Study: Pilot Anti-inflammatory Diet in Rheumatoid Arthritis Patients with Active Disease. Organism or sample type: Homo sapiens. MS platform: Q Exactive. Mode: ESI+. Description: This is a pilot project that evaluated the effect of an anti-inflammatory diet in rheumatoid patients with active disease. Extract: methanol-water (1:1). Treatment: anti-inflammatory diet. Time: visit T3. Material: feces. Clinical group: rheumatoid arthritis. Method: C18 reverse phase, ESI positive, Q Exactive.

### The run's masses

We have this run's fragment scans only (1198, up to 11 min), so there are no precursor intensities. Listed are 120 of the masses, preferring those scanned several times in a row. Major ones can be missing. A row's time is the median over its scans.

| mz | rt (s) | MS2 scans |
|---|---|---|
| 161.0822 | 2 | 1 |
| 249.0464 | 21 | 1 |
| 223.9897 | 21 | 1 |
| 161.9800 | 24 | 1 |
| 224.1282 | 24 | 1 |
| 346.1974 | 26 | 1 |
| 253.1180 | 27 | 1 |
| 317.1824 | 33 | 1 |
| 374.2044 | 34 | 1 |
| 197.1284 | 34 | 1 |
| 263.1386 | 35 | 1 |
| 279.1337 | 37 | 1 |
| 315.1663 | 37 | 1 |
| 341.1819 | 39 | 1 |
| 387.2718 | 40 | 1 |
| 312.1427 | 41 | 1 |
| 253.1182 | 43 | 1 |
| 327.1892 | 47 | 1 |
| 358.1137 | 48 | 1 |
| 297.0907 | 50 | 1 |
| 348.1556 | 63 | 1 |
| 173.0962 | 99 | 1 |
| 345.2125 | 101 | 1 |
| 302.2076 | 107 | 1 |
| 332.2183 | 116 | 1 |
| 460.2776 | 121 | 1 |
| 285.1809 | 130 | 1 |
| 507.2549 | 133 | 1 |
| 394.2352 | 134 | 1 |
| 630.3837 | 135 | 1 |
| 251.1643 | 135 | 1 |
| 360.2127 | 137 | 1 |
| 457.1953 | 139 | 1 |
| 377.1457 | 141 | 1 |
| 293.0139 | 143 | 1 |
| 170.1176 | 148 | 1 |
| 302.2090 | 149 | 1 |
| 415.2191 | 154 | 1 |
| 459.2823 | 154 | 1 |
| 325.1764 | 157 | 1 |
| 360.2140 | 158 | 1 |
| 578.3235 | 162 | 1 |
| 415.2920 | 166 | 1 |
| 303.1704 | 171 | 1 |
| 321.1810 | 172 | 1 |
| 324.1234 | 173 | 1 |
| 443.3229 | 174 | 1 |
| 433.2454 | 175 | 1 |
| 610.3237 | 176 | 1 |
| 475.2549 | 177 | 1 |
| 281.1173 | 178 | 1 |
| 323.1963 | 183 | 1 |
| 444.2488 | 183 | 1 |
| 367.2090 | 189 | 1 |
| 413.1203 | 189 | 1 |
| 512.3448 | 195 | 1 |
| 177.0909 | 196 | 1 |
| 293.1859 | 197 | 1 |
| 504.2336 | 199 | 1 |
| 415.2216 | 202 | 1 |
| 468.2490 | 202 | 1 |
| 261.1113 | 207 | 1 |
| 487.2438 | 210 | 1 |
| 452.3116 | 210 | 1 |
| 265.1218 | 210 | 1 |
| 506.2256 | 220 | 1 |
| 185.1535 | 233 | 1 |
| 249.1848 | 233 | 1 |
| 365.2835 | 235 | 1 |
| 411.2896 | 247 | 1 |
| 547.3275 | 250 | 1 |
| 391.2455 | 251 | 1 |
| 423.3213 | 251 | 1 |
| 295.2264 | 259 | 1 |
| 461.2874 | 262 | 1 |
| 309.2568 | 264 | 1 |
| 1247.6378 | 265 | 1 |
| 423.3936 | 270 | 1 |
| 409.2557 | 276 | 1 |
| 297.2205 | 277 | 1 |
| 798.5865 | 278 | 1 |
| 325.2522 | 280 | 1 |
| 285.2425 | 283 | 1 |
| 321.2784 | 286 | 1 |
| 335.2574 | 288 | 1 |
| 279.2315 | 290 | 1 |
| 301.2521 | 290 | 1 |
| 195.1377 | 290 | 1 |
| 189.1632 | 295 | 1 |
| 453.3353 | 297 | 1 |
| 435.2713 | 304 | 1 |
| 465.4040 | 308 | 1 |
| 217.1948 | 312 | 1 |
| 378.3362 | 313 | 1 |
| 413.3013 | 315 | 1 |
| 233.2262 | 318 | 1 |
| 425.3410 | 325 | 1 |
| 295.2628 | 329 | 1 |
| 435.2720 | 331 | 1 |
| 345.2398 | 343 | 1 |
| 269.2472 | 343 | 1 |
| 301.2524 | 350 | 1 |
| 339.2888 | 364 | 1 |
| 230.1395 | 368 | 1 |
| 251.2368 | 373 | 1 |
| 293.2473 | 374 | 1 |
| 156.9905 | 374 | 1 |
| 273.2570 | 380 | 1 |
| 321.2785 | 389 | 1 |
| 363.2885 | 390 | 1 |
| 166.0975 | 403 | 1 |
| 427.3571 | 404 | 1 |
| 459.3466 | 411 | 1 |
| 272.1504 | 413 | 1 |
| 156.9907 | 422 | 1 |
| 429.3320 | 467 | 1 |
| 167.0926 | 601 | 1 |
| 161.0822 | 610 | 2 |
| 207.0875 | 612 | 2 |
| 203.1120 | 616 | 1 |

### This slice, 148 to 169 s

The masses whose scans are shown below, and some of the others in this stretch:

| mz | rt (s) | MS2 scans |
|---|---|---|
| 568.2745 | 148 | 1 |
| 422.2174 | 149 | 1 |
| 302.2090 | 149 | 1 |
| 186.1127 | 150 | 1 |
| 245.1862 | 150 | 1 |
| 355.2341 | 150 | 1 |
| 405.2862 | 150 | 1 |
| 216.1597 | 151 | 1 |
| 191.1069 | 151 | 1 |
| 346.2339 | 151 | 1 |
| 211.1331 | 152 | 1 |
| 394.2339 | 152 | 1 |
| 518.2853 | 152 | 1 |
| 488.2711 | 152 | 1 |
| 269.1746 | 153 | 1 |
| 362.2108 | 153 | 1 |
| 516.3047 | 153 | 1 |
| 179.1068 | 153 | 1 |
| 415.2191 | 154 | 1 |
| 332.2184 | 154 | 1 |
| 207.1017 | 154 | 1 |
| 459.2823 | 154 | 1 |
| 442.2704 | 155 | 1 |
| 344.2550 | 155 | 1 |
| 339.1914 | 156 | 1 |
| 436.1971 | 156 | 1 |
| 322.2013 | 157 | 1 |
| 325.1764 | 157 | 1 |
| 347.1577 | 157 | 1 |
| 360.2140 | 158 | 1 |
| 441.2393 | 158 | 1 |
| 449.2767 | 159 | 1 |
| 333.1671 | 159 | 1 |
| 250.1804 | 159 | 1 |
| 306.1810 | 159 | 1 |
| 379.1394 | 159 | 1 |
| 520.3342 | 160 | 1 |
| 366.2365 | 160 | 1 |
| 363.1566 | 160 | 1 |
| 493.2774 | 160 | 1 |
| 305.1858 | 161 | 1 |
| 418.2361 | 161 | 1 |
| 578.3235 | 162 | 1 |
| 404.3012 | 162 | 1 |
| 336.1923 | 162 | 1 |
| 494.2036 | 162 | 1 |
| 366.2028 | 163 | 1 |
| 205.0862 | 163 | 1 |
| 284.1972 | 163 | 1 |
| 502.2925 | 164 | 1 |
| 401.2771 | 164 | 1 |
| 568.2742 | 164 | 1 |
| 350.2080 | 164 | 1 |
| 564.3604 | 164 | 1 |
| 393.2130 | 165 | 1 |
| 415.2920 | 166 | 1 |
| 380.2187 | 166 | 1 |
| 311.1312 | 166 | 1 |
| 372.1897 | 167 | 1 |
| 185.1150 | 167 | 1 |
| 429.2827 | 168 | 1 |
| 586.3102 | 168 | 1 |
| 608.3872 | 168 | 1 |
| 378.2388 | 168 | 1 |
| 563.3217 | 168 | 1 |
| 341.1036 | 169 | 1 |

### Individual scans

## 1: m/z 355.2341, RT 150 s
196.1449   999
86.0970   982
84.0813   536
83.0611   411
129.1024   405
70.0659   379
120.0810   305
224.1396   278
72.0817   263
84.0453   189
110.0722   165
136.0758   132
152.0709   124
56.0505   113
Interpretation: Tentative formulas, best first: C17H31N4O4+ 0.52. If right, neutral C17H30N4O4, [M+H]+. If C17H31N4O4+: peaks explained: 224.1396 C11H18N3O2+, 196.1449 C10H18N3O+, 152.0709 C8H10NO2+, 136.0758 C8H10NO+, 129.1024 C6H13N2O+, 120.0810 C8H10N+, 110.0722 C5H8N3+, 86.0970 C5H12N+, 84.0813 C5H10N+, 84.0453 C4H6NO+, 83.0611 C4H7N2+, 72.0817 C4H10N+, 70.0659 C4H8N+, 56.0505 C3H6N+.

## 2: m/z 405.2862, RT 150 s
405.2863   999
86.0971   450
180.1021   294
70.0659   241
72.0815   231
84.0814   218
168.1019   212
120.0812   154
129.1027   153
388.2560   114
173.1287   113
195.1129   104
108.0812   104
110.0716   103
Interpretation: Tentative composition C22H37N4O3+. A better scan would help confirm this.
Fragment ions: 70.0659 C4H8N+ | 72.0815 C4H10N+ | 84.0814 C5H10N+ | 86.0971 C5H12N+ | 108.0812 C7H10N+ | 110.0716 C5H8N3+ | 120.0812 C8H10N+ | 129.1027 C6H13N2O+ | 168.1019 C9H14NO2+ | 173.1287 C8H17N2O2+ | 180.1021 C10H14NO2+ | 195.1129 C10H15N2O2+ | 405.2863 C22H37N4O3+ precursor

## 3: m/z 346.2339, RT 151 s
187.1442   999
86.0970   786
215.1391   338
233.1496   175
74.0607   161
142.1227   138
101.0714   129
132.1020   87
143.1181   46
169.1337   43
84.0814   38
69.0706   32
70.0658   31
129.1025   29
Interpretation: Ion C16H32N3O5+, likely [M+H]+ of C16H31N3O5; structure open. Likely class: Polypeptides.
Possible structures for C16H31N3O5 [M+H]+ (probability): Thr-Ile-Ile, CCC(C)C(NC(=O)C(NC(=O)C(N)C(C)O)C(C)CC)C(=O)O: 13% | Thr-Ile-Leu, CCC(C)C(NC(=O)C(N)C(C)O)C(=O)NC(CC(C)C)C(=O)O: 7% | Thr-Leu-Ile, CCC(C)C(NC(=O)C(CC(C)C)NC(=O)C(N)C(C)O)C(=O)O: 5% | none of these: 75%
Fragment ions: 74.0607 C3H8NO+ | 86.0970 C5H12N+ | 101.0714 C4H9N2O+ | 132.1020 C6H14NO2+ | 142.1227 C8H16NO+ | 143.1181 C7H15N2O+ | 169.1337 C9H17N2O+ | 187.1442 C9H19N2O2+ | 215.1391 C10H19N2O3+ | 233.1496 C10H21N2O4+

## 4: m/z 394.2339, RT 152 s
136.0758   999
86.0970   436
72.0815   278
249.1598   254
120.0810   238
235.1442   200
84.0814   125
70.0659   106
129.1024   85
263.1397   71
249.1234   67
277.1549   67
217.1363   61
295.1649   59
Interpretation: Ion C20H32N3O5+, likely [M+H]+ of C20H31N3O5; structure open.
Possible structures for C20H31N3O5 [M+H]+ (probability): Tyr-Val-Leu, CC(C)CC(NC(=O)C(NC(=O)C(N)Cc1ccc(O)cc1)C(C)C)C(=O)O: 7% | Val-Tyr-Ile, CCC(C)C(NC(=O)C(Cc1ccc(O)cc1)NC(=O)C(N)C(C)C)C(=O)O: 3% | none of these: 90%
Fragment ions: 70.0659 C4H8N+ | 72.0815 C4H10N+ | 84.0814 C5H10N+ | 86.0970 C5H12N+ | 120.0810 C8H10N+ | 129.1024 C6H13N2O+ | 136.0758 C8H10NO+ | 235.1442 C13H19N2O2+ | 249.1234 C13H17N2O3+ | 249.1598 C14H21N2O2+ | 263.1397 C14H19N2O3+ | 277.1549 C15H21N2O3+ | 295.1649 C15H23N2O4+

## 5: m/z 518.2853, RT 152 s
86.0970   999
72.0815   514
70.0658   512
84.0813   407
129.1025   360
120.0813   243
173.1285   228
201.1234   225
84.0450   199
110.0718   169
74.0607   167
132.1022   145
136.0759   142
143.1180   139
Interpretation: Tentative formulas, best first: C27H40N3O7+ 0.16. Low-mass fragments fit 136.0759 C8H10NO+, 132.1022 C6H14NO2+, 129.1025 C6H13N2O+, 120.0813 C8H10N+, 86.0970 C5H12N+, 84.0813 C5H10N+, 84.0450 C4H6NO+, 74.0607 C3H8NO+, 72.0815 C4H10N+, 70.0658 C4H8N+. Commonly read as 120.0813 (phenylalanine immonium), 86.0970 (leucine or isoleucine immonium), 84.0813 (lysine or pipecolate immonium), though other structures fit.

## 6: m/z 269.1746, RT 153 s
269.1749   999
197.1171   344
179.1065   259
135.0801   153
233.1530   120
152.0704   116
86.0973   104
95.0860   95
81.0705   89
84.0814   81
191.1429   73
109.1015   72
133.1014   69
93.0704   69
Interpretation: Losses from the precursor: 2 H2O to 233.1530. Low-mass fragments fit 133.1014 C10H13+, 109.1015 C8H13+, 95.0860 C7H11+, 93.0704 C7H9+, 86.0973 C5H12N+, 84.0814 C5H10N+, 81.0705 C6H9+. Commonly read as 86.0973 (leucine or isoleucine immonium), 84.0814 (lysine or pipecolate immonium), though other structures fit.

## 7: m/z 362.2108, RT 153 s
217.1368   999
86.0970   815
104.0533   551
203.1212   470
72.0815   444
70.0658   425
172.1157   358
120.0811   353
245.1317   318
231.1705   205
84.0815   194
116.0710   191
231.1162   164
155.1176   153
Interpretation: Ion C16H32N3O4S+, likely [M+H]+ of C16H31N3O4S; structure open.
Possible structures for C16H31N3O4S [M+H]+ (probability): Met-Ile-Val, CCC(C)C(NC(=O)C(N)CCSC)C(=O)NC(C(=O)O)C(C)C: 11% | Met-Leu-Val, CSCCC(N)C(=O)NC(CC(C)C)C(=O)NC(C(=O)O)C(C)C: 9% | none of these: 80%
Fragment ions: 70.0658 C4H8N+ | 72.0815 C4H10N+ | 84.0815 C5H10N+ | 86.0970 C5H12N+ | 104.0533 C4H10NS+ | 116.0710 C5H10NO2+ | 120.0811 C8H10N+ | 155.1176 C8H15N2O+ | 172.1157 C9H18NS+ | 203.1212 C9H19N2OS+ | 217.1368 C10H21N2OS+ | 231.1162 C10H19N2O2S+ | 231.1705 C11H23N2O3+ | 245.1317 C11H21N2O2S+

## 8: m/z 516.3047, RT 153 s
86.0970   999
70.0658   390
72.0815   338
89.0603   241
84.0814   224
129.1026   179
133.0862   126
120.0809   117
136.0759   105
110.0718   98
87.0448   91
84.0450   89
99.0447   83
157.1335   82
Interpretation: Ion C23H42N5O8+, likely [M+H]+ of C23H41N5O8; structure open. A better scan would help confirm this.
Fragment ions: 70.0658 C4H8N+ | 72.0815 C4H10N+ | 84.0450 C4H6NO+ | 84.0814 C5H10N+ | 86.0970 C5H12N+ | 87.0448 C4H7O2+ | 89.0603 C4H9O2+ | 99.0447 C5H7O2+ | 110.0718 C5H8N3+ | 120.0809 C8H10N+ | 129.1026 C6H13N2O+ | 133.0862 C6H13O3+ | 136.0759 C8H10NO+ | 157.1335 C8H17N2O+

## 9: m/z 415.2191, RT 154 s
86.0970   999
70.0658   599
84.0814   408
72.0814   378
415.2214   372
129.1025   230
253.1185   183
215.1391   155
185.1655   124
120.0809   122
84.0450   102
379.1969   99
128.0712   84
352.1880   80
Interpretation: Tentative composition C18H31N4O7+. This ion alone may not settle the call.
Fragment ions: 70.0658 C4H8N+ | 72.0814 C4H10N+ | 84.0450 C4H6NO+ | 84.0814 C5H10N+ | 86.0970 C5H12N+ | 120.0809 C8H10N+ | 128.0712 C6H10NO2+ | 129.1025 C6H13N2O+ | 185.1655 C10H21N2O+ | 215.1391 C10H19N2O3+ | 253.1185 C12H17N2O4+ | 352.1880 C17H26N3O5+ | 379.1969 C18H27N4O5+ | 415.2214 C18H31N4O7+ precursor

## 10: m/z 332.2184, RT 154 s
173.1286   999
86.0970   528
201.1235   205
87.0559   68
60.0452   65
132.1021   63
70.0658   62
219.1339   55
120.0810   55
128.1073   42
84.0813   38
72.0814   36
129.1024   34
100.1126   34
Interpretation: Ion C15H30N3O5+, likely [M+H]+ of C15H29N3O5; structure open. Likely class: Carboxylic acids and derivatives.
Possible structures for C15H29N3O5 [M+H]+ (probability): Ser-Ile-Ile, CCC(C)C(NC(=O)C(NC(=O)C(N)CO)C(C)CC)C(=O)O: 16% | Ser-Ile-Leu, CCC(C)C(NC(=O)C(N)CO)C(=O)NC(CC(C)C)C(=O)O: 10% | Ser-Leu-Leu, CC(C)CC(NC(=O)C(CC(C)C)NC(=O)C(N)CO)C(=O)O: 4% | Ser-Leu-Ile, CCC(C)C(NC(=O)C(CC(C)C)NC(=O)C(N)CO)C(=O)O: 4% | none of these: 66%
Fragment ions: 60.0452 C2H6NO+ | 70.0658 C4H8N+ | 86.0970 C5H12N+ | 87.0559 C3H7N2O+ | 120.0810 C8H10N+ | 128.1073 C7H14NO+ | 132.1021 C6H14NO2+ | 173.1286 C8H17N2O2+ | 201.1235 C9H17N2O3+ | 219.1339 C9H19N2O4+

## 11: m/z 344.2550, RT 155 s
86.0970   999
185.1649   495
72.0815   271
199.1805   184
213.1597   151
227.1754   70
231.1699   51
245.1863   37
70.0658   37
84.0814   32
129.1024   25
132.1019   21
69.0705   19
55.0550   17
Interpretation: Tentatively Val-Leu-Ile, CCC(C)C(NC(=O)C(CC(C)C)NC(=O)C(N)C(C)C)C(=O)O or a related isomer (C17H33N3O4, [M+H]+). Likely class: Polypeptides.
Fragment ions: 72.0815 C4H10N+ | 86.0970 C5H12N+ | 185.1649 C10H21N2O+ | 199.1805 C11H23N2O+ | 213.1597 C11H21N2O2+ | 227.1754 C12H23N2O2+ | 231.1699 C11H23N2O3+

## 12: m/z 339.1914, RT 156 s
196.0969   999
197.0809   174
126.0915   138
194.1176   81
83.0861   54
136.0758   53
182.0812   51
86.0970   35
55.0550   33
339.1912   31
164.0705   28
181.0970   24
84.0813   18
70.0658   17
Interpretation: Tentative composition C17H27N2O5+. This ion alone may not settle the call.
Fragment ions: 83.0861 C6H11+ | 126.0915 C7H12NO+ | 136.0758 C8H10NO+ | 182.0812 C9H12NO3+ | 194.1176 C11H16NO2+ | 196.0969 C10H14NO3+ | 197.0809 C10H13O4+ | 339.1912 C17H27N2O5+ precursor

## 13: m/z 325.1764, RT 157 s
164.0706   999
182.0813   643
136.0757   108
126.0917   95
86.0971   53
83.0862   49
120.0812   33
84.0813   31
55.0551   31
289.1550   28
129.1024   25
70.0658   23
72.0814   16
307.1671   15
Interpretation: Tentative composition C16H25N2O5+. This ion alone may not settle the call.
Fragment ions: 83.0862 C6H11+ | 86.0971 C5H12N+ | 126.0917 C7H12NO+ | 136.0757 C8H10NO+ | 164.0706 C9H10NO2+ | 182.0813 C9H12NO3+

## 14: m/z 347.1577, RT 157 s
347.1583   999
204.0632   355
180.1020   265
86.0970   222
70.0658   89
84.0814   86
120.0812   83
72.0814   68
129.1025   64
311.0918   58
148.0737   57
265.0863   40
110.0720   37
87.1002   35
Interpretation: Tentative composition C16H24N2NaO5+. This ion alone may not settle the call.
Fragment ions: 70.0658 C4H8N+ | 72.0814 C4H10N+ | 84.0814 C5H10N+ | 86.0970 C5H12N+ | 120.0812 C8H10N+ | 129.1025 C6H13N2O+ | 148.0737 C7H11NNaO+ | 180.1020 C10H14NO2+ | 204.0632 C9H11NNaO3+ | 347.1583 C16H24N2NaO5+ precursor

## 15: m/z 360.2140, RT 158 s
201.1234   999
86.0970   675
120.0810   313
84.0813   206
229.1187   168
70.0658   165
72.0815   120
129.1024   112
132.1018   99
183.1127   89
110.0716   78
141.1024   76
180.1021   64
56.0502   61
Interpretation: Ion C16H30N3O6+, likely [M+H]+ of C16H29N3O6; structure open.
Possible structures for C16H29N3O6 [M+H]+ (probability): Ile-Asp-Ile, CCC(C)C(N)C(=O)NC(CC(=O)O)C(=O)NC(C(=O)O)C(C)CC: 11% | Leu-Asp-Leu, CC(C)CC(N)C(=O)NC(CC(=O)O)C(=O)NC(CC(C)C)C(=O)O: 8% | Leu-Asp-Ile, CCC(C)C(NC(=O)C(CC(=O)O)NC(=O)C(N)CC(C)C)C(=O)O: 7% | Ile-Asp-Leu, CCC(C)C(N)C(=O)NC(CC(=O)O)C(=O)NC(CC(C)C)C(=O)O: 6% | none of these: 68%
Fragment ions: 56.0502 C3H6N+ | 70.0658 C4H8N+ | 72.0815 C4H10N+ | 84.0813 C5H10N+ | 86.0970 C5H12N+ | 110.0716 C5H8N3+ | 120.0810 C8H10N+ | 129.1024 C6H13N2O+ | 132.1018 C6H14NO2+ | 141.1024 C7H13N2O+ | 180.1021 C10H14NO2+ | 183.1127 C9H15N2O2+ | 201.1234 C9H17N2O3+ | 229.1187 C10H17N2O4+

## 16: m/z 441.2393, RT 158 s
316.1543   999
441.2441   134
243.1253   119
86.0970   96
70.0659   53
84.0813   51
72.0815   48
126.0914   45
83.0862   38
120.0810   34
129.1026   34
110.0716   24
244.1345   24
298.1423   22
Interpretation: Tentative formulas, best first: C25H33N2O5+ 0.26. Low-mass fragments fit 86.0970 C5H12N+, 84.0813 C5H10N+, 70.0659 C4H8N+.

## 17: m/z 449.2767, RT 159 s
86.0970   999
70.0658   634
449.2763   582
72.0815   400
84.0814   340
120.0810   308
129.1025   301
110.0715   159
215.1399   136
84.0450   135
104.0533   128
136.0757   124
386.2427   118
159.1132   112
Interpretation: Low-mass fragments fit 159.1132 C7H15N2O2+, 129.1025 C6H13N2O+, 120.0810 C8H10N+, 86.0970 C5H12N+, 84.0814 C5H10N+, 84.0450 C4H6NO+, 72.0815 C4H10N+, 70.0658 C4H8N+. Commonly read as 120.0810 (phenylalanine immonium), 86.0970 (leucine or isoleucine immonium), 84.0814 (lysine or pipecolate immonium), though other structures fit.

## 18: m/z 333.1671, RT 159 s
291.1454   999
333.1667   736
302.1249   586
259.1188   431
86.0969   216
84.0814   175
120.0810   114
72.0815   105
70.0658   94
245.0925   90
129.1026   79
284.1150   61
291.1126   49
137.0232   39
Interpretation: Tentative formulas, best first: C15H21N6O3+ 0.19. Losses from the precursor: CH5N to 302.1249. Low-mass fragments fit 129.1026 C6H13N2O+, 120.0810 C8H10N+, 86.0969 C5H12N+, 84.0814 C5H10N+, 72.0815 C4H10N+, 70.0658 C4H8N+. Commonly read as 86.0969 (leucine or isoleucine immonium), 84.0814 (lysine or pipecolate immonium), though other structures fit.

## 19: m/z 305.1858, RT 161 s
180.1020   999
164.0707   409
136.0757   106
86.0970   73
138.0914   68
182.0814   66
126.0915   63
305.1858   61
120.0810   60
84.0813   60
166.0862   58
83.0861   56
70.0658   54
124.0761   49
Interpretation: Tentative formulas, best first: C17H25N2O3+ 0.65. If right, neutral C17H24N2O3, [M+H]+. If C17H25N2O3+: assigned product ions: 182.0814 C9H12NO3+, 180.1020 C10H14NO2+, 166.0862 C9H12NO2+, 164.0707 C9H10NO2+, 138.0914 C8H12NO+, 136.0757 C8H10NO+, 126.0915 C7H12NO+, 124.0761 C7H10NO+, 120.0810 C8H10N+, 86.0970 C5H12N+, 84.0813 C5H10N+, 83.0861 C6H11+, 70.0658 C4H8N+.

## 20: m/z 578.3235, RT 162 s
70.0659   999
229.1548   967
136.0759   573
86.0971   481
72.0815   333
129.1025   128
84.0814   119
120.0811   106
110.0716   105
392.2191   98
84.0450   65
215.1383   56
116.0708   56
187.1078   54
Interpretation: Low-mass fragments fit 136.0759 C8H10NO+, 129.1025 C6H13N2O+, 120.0811 C8H10N+, 116.0708 C5H10NO2+, 86.0971 C5H12N+, 84.0814 C5H10N+, 84.0450 C4H6NO+, 72.0815 C4H10N+, 70.0659 C4H8N+. Commonly read as 136.0759 (tyrosine immonium), 86.0971 (leucine or isoleucine immonium), 70.0659 (proline immonium), though other structures fit.

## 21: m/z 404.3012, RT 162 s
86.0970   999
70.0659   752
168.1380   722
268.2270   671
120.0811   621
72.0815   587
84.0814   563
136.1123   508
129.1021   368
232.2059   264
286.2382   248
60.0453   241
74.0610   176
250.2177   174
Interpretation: Tentative formulas, best first: C21H42NO6+ 0.70. If C21H42NO6+: peaks explained: 286.2382 C16H32NO3+, 268.2270 C16H30NO2+, 168.1380 C10H18NO+.

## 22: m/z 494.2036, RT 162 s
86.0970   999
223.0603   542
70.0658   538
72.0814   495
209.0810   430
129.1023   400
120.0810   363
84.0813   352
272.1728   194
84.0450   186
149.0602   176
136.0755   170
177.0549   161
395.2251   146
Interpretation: Low-mass fragments fit 120.0810 C8H10N+, 86.0970 C5H12N+, 84.0813 C5H10N+, 84.0450 C4H6NO+, 72.0814 C4H10N+, 70.0658 C4H8N+. Commonly read as 120.0810 (phenylalanine immonium), 86.0970 (leucine or isoleucine immonium), 84.0813 (lysine or pipecolate immonium), though other structures fit.

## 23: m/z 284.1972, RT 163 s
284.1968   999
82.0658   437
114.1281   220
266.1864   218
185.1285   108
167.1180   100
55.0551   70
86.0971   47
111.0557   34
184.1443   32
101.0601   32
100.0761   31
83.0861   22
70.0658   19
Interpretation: Tentative composition C14H26N3O3+.
Fragment ions: 55.0551 C4H7+ | 70.0658 C4H8N+ | 82.0658 C5H8N+ | 83.0861 C6H11+ | 86.0971 C5H12N+ | 100.0761 C5H10NO+ | 101.0601 C5H9O2+ | 111.0557 C5H7N2O+ | 114.1281 C7H16N+ | 167.1180 C9H15N2O+ | 184.1443 C9H18N3O+ | 185.1285 C9H17N2O2+ | 266.1864 C14H24N3O2+ | 284.1968 C14H26N3O3+ precursor

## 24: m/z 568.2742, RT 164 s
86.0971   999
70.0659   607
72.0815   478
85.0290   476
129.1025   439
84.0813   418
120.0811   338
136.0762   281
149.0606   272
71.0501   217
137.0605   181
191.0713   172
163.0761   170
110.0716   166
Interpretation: Low-mass fragments fit 137.0605 C8H9O2+, 136.0762 C8H10NO+, 129.1025 C6H13N2O+, 120.0811 C8H10N+, 86.0971 C5H12N+, 85.0290 C4H5O2+, 84.0813 C5H10N+, 72.0815 C4H10N+, 70.0659 C4H8N+. Commonly read as 136.0762 (tyrosine immonium), 120.0811 (phenylalanine immonium), 86.0971 (leucine or isoleucine immonium), though other structures fit.

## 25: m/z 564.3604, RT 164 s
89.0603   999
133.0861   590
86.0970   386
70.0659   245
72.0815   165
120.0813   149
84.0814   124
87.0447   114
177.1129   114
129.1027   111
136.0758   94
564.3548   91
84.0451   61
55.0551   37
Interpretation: The ion is C24H54NO13+. Likely class: Organooxygen compounds.
Fragment ions: 87.0447 C4H7O2+ | 89.0603 C4H9O2+ | 133.0861 C6H13O3+ | 177.1129 C8H17O4+ | 564.3548 C24H54NO13+ precursor

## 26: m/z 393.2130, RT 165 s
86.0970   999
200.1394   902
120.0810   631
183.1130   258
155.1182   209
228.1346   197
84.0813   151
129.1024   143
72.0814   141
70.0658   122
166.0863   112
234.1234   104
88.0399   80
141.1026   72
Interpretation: Tentatively Asn-Ile-Phe, CCC(C)C(NC(=O)C(N)CC(N)=O)C(=O)NC(Cc1ccccc1)C(=O)O or a related isomer (C19H28N4O5, [M+H]+). Likely class: Polypeptides.
Possible structures for C19H28N4O5 [M+H]+ (probability): Asn-Ile-Phe, CCC(C)C(NC(=O)C(N)CC(N)=O)C(=O)NC(Cc1ccccc1)C(=O)O: 9% | Asn-Leu-Phe, CC(C)CC(NC(=O)C(N)CC(N)=O)C(=O)NC(Cc1ccccc1)C(=O)O: 8% | none of these: 83%
Fragment ions: 70.0658 C4H8N+ | 72.0814 C4H10N+ | 84.0813 C5H10N+ | 86.0970 C5H12N+ | 88.0399 C3H6NO2+ | 120.0810 C8H10N+ | 129.1024 C6H13N2O+ | 141.1026 C7H13N2O+ | 155.1182 C8H15N2O+ | 166.0863 C9H12NO2+ | 183.1130 C9H15N2O2+ | 200.1394 C9H18N3O2+ | 228.1346 C10H18N3O3+ | 234.1234 C12H16N3O2+

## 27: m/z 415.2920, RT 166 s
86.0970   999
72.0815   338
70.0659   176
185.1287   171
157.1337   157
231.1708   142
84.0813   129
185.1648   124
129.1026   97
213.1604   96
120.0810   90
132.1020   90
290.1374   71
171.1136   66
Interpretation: Ion C20H39N4O5+, likely [M+H]+ of C20H38N4O5; structure open. Likely class: Polypeptides.
Possible structures for C20H38N4O5 [M+H]+ (probability): CCC(C)C(NC(=O)C(NC(=O)C(NC(=O)C(C)N)C(C)CC)C(C)C)C(=O)O (in silico): 7% | CCC(C)C(NC(=O)C(C)N)C(=O)NC(C(=O)NC(CC(C)C)C(=O)O)C(C)C (in silico): 3% | none of these: 90%
Fragment ions: 70.0659 C4H8N+ | 72.0815 C4H10N+ | 84.0813 C5H10N+ | 86.0970 C5H12N+ | 120.0810 C8H10N+ | 129.1026 C6H13N2O+ | 132.1020 C6H14NO2+ | 157.1337 C8H17N2O+ | 171.1136 C8H15N2O2+ | 185.1287 C9H17N2O2+ | 185.1648 C10H21N2O+ | 213.1604 C11H21N2O2+ | 231.1708 C11H23N2O3+

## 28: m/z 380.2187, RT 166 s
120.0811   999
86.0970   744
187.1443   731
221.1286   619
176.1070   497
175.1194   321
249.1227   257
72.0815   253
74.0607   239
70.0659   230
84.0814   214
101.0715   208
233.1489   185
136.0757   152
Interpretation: Ion C19H30N3O5+, likely [M+H]+ of C19H29N3O5; structure open. Likely class: Polypeptides.
Possible structures for C19H29N3O5 [M+H]+ (probability): Thr-Phe-Ile, CCC(C)C(NC(=O)C(Cc1ccccc1)NC(=O)C(N)C(C)O)C(=O)O: 16% | Thr-Phe-Leu, CC(C)CC(NC(=O)C(Cc1ccccc1)NC(=O)C(N)C(C)O)C(=O)O: 5% | none of these: 79%
Fragment ions: 70.0659 C4H8N+ | 72.0815 C4H10N+ | 74.0607 C3H8NO+ | 84.0814 C5H10N+ | 86.0970 C5H12N+ | 101.0715 C4H9N2O+ | 120.0811 C8H10N+ | 136.0757 C8H10NO+ | 176.1070 C11H14NO+ | 187.1443 C9H19N2O2+ | 221.1286 C12H17N2O2+ | 233.1489 C10H21N2O4+ | 249.1227 C13H17N2O3+

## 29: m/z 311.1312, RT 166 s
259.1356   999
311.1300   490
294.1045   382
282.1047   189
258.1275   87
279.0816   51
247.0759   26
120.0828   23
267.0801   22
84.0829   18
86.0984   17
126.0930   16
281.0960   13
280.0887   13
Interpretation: Likely Desloratadine, Clc1ccc2c(c1)CCc1cccnc1C2=C1CCNCC1 (C19H19ClN2, [M+H]+). Likely class: Benzazepines.
Possible structures for C19H19ClN2 [M+H]+ (probability): Desloratadine, Clc1ccc2c(c1)CCc1cccnc1C2=C1CCNCC1: 79% | Clc1ccc2c(c1)CCc1ccncc1C2=C1CCNCC1: 4% | none of these: 17%
Fragment ions: 259.1356 C19H17N+• | 282.1047 C18H17ClN+ | 294.1045 C19H17ClN+ | 311.1300 C19H20ClN2+ precursor

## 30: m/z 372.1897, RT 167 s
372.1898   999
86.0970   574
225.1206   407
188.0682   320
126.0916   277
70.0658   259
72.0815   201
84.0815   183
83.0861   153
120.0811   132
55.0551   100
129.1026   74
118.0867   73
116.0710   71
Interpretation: Tentatively Ala-Leu-Phe, CC(C)CC(NC(=O)C(C)N)C(=O)NC(Cc1ccccc1)C(=O)O or a related isomer (C18H27N3O4, [M+Na]+). This ion alone may not settle the call.
Fragment ions: 55.0551 C4H7+ | 70.0658 C4H8N+ | 72.0815 C4H10N+ | 83.0861 C6H11+ | 84.0815 C5H10N+ | 86.0970 C5H12N+ | 116.0710 C5H10NO2+ | 118.0867 C5H12NO2+ | 120.0811 C8H10N+ | 126.0916 C7H12NO+ | 129.1026 C6H13N2O+ | 188.0682 C9H11NNaO2+ | 225.1206 C9H18N2NaO3+ | 372.1898 C18H27N3NaO4+ precursor

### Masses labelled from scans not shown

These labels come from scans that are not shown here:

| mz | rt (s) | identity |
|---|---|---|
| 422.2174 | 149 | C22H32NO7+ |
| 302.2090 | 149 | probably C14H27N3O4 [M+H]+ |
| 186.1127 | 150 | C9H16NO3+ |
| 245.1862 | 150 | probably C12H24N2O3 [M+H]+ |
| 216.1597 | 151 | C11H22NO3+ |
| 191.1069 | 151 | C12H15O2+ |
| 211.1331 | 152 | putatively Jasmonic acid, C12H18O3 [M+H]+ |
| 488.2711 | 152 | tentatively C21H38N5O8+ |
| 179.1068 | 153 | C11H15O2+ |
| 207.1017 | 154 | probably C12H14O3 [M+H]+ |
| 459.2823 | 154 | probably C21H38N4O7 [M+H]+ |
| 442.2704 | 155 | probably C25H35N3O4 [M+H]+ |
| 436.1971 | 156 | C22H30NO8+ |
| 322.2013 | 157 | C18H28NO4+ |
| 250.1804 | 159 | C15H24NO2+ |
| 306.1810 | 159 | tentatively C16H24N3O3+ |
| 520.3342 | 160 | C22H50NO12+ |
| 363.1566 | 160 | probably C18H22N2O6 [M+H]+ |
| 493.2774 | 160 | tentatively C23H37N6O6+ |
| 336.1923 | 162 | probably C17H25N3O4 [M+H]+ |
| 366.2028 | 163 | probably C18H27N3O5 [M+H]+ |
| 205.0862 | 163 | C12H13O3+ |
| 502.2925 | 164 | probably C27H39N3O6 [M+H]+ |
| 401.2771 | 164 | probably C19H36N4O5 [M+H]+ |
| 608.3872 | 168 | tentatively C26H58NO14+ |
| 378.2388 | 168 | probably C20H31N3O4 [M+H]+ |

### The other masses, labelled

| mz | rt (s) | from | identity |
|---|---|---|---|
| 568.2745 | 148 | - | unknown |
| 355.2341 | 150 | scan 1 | unknown |
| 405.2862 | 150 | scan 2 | tentatively C22H37N4O3+ |
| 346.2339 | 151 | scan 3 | probably C16H31N3O5 [M+H]+ |
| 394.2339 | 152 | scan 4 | probably C20H31N3O5 [M+H]+ |
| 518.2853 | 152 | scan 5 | unknown |
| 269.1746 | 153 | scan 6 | unknown |
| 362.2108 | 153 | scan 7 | probably C16H31N3O4S [M+H]+ |
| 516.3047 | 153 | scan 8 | probably C23H41N5O8 [M+H]+ |
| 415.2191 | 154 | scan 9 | tentatively C18H31N4O7+ |
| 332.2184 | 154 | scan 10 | probably C15H29N3O5 [M+H]+ |
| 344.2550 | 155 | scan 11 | tentatively Val-Leu-Ile or an isomer, C17H33N3O4 [M+H]+ |
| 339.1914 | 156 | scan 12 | tentatively C17H27N2O5+ |
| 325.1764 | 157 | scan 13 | tentatively C16H25N2O5+ |
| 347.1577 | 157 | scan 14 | tentatively C16H24N2NaO5+ |
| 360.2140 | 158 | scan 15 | probably C16H29N3O6 [M+H]+ |
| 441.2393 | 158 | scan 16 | unknown |
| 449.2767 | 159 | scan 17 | unknown |
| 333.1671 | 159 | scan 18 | unknown |
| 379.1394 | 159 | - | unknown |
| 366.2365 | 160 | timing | probably [M+Na]+ of the molecule that gives 344.2550 (tentatively Val-Leu-Ile or an isomer) |
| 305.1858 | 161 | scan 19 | unknown |
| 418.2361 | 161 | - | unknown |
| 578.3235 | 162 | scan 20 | unknown |
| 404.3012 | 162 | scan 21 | unknown |
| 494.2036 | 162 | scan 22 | unknown |
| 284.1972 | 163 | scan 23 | tentatively C14H26N3O3+ |
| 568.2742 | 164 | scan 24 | unknown |
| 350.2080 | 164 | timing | probably [M+H]+ of the molecule that gives 372.1897 (tentatively Ala-Leu-Phe or an isomer) |
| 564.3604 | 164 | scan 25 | C24H54NO13+ |
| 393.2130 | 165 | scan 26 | tentatively Asn-Ile-Phe or an isomer, C19H28N4O5 [M+H]+ |
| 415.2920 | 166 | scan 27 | probably C20H38N4O5 [M+H]+ |
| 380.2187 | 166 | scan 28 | probably C19H29N3O5 [M+H]+ |
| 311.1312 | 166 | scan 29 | likely Desloratadine, C19H19ClN2 [M+H]+ |
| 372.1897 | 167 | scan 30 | tentatively Ala-Leu-Phe or an isomer, C18H27N3O4 [M+Na]+ |
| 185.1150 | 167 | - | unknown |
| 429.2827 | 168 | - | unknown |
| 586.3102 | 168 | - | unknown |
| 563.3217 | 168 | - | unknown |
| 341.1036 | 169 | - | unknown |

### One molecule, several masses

- At 155 s, 2 masses probably come from one molecule, tentatively Val-Leu-Ile or an isomer (C17H33N3O4): 344.2550 [M+H]+ and 366.2365 [M+Na]+.
- At 167 s, 2 masses probably come from one molecule, tentatively Ala-Leu-Phe or an isomer (C18H27N3O4): 372.1897 [M+Na]+ and 350.2080 [M+H]+.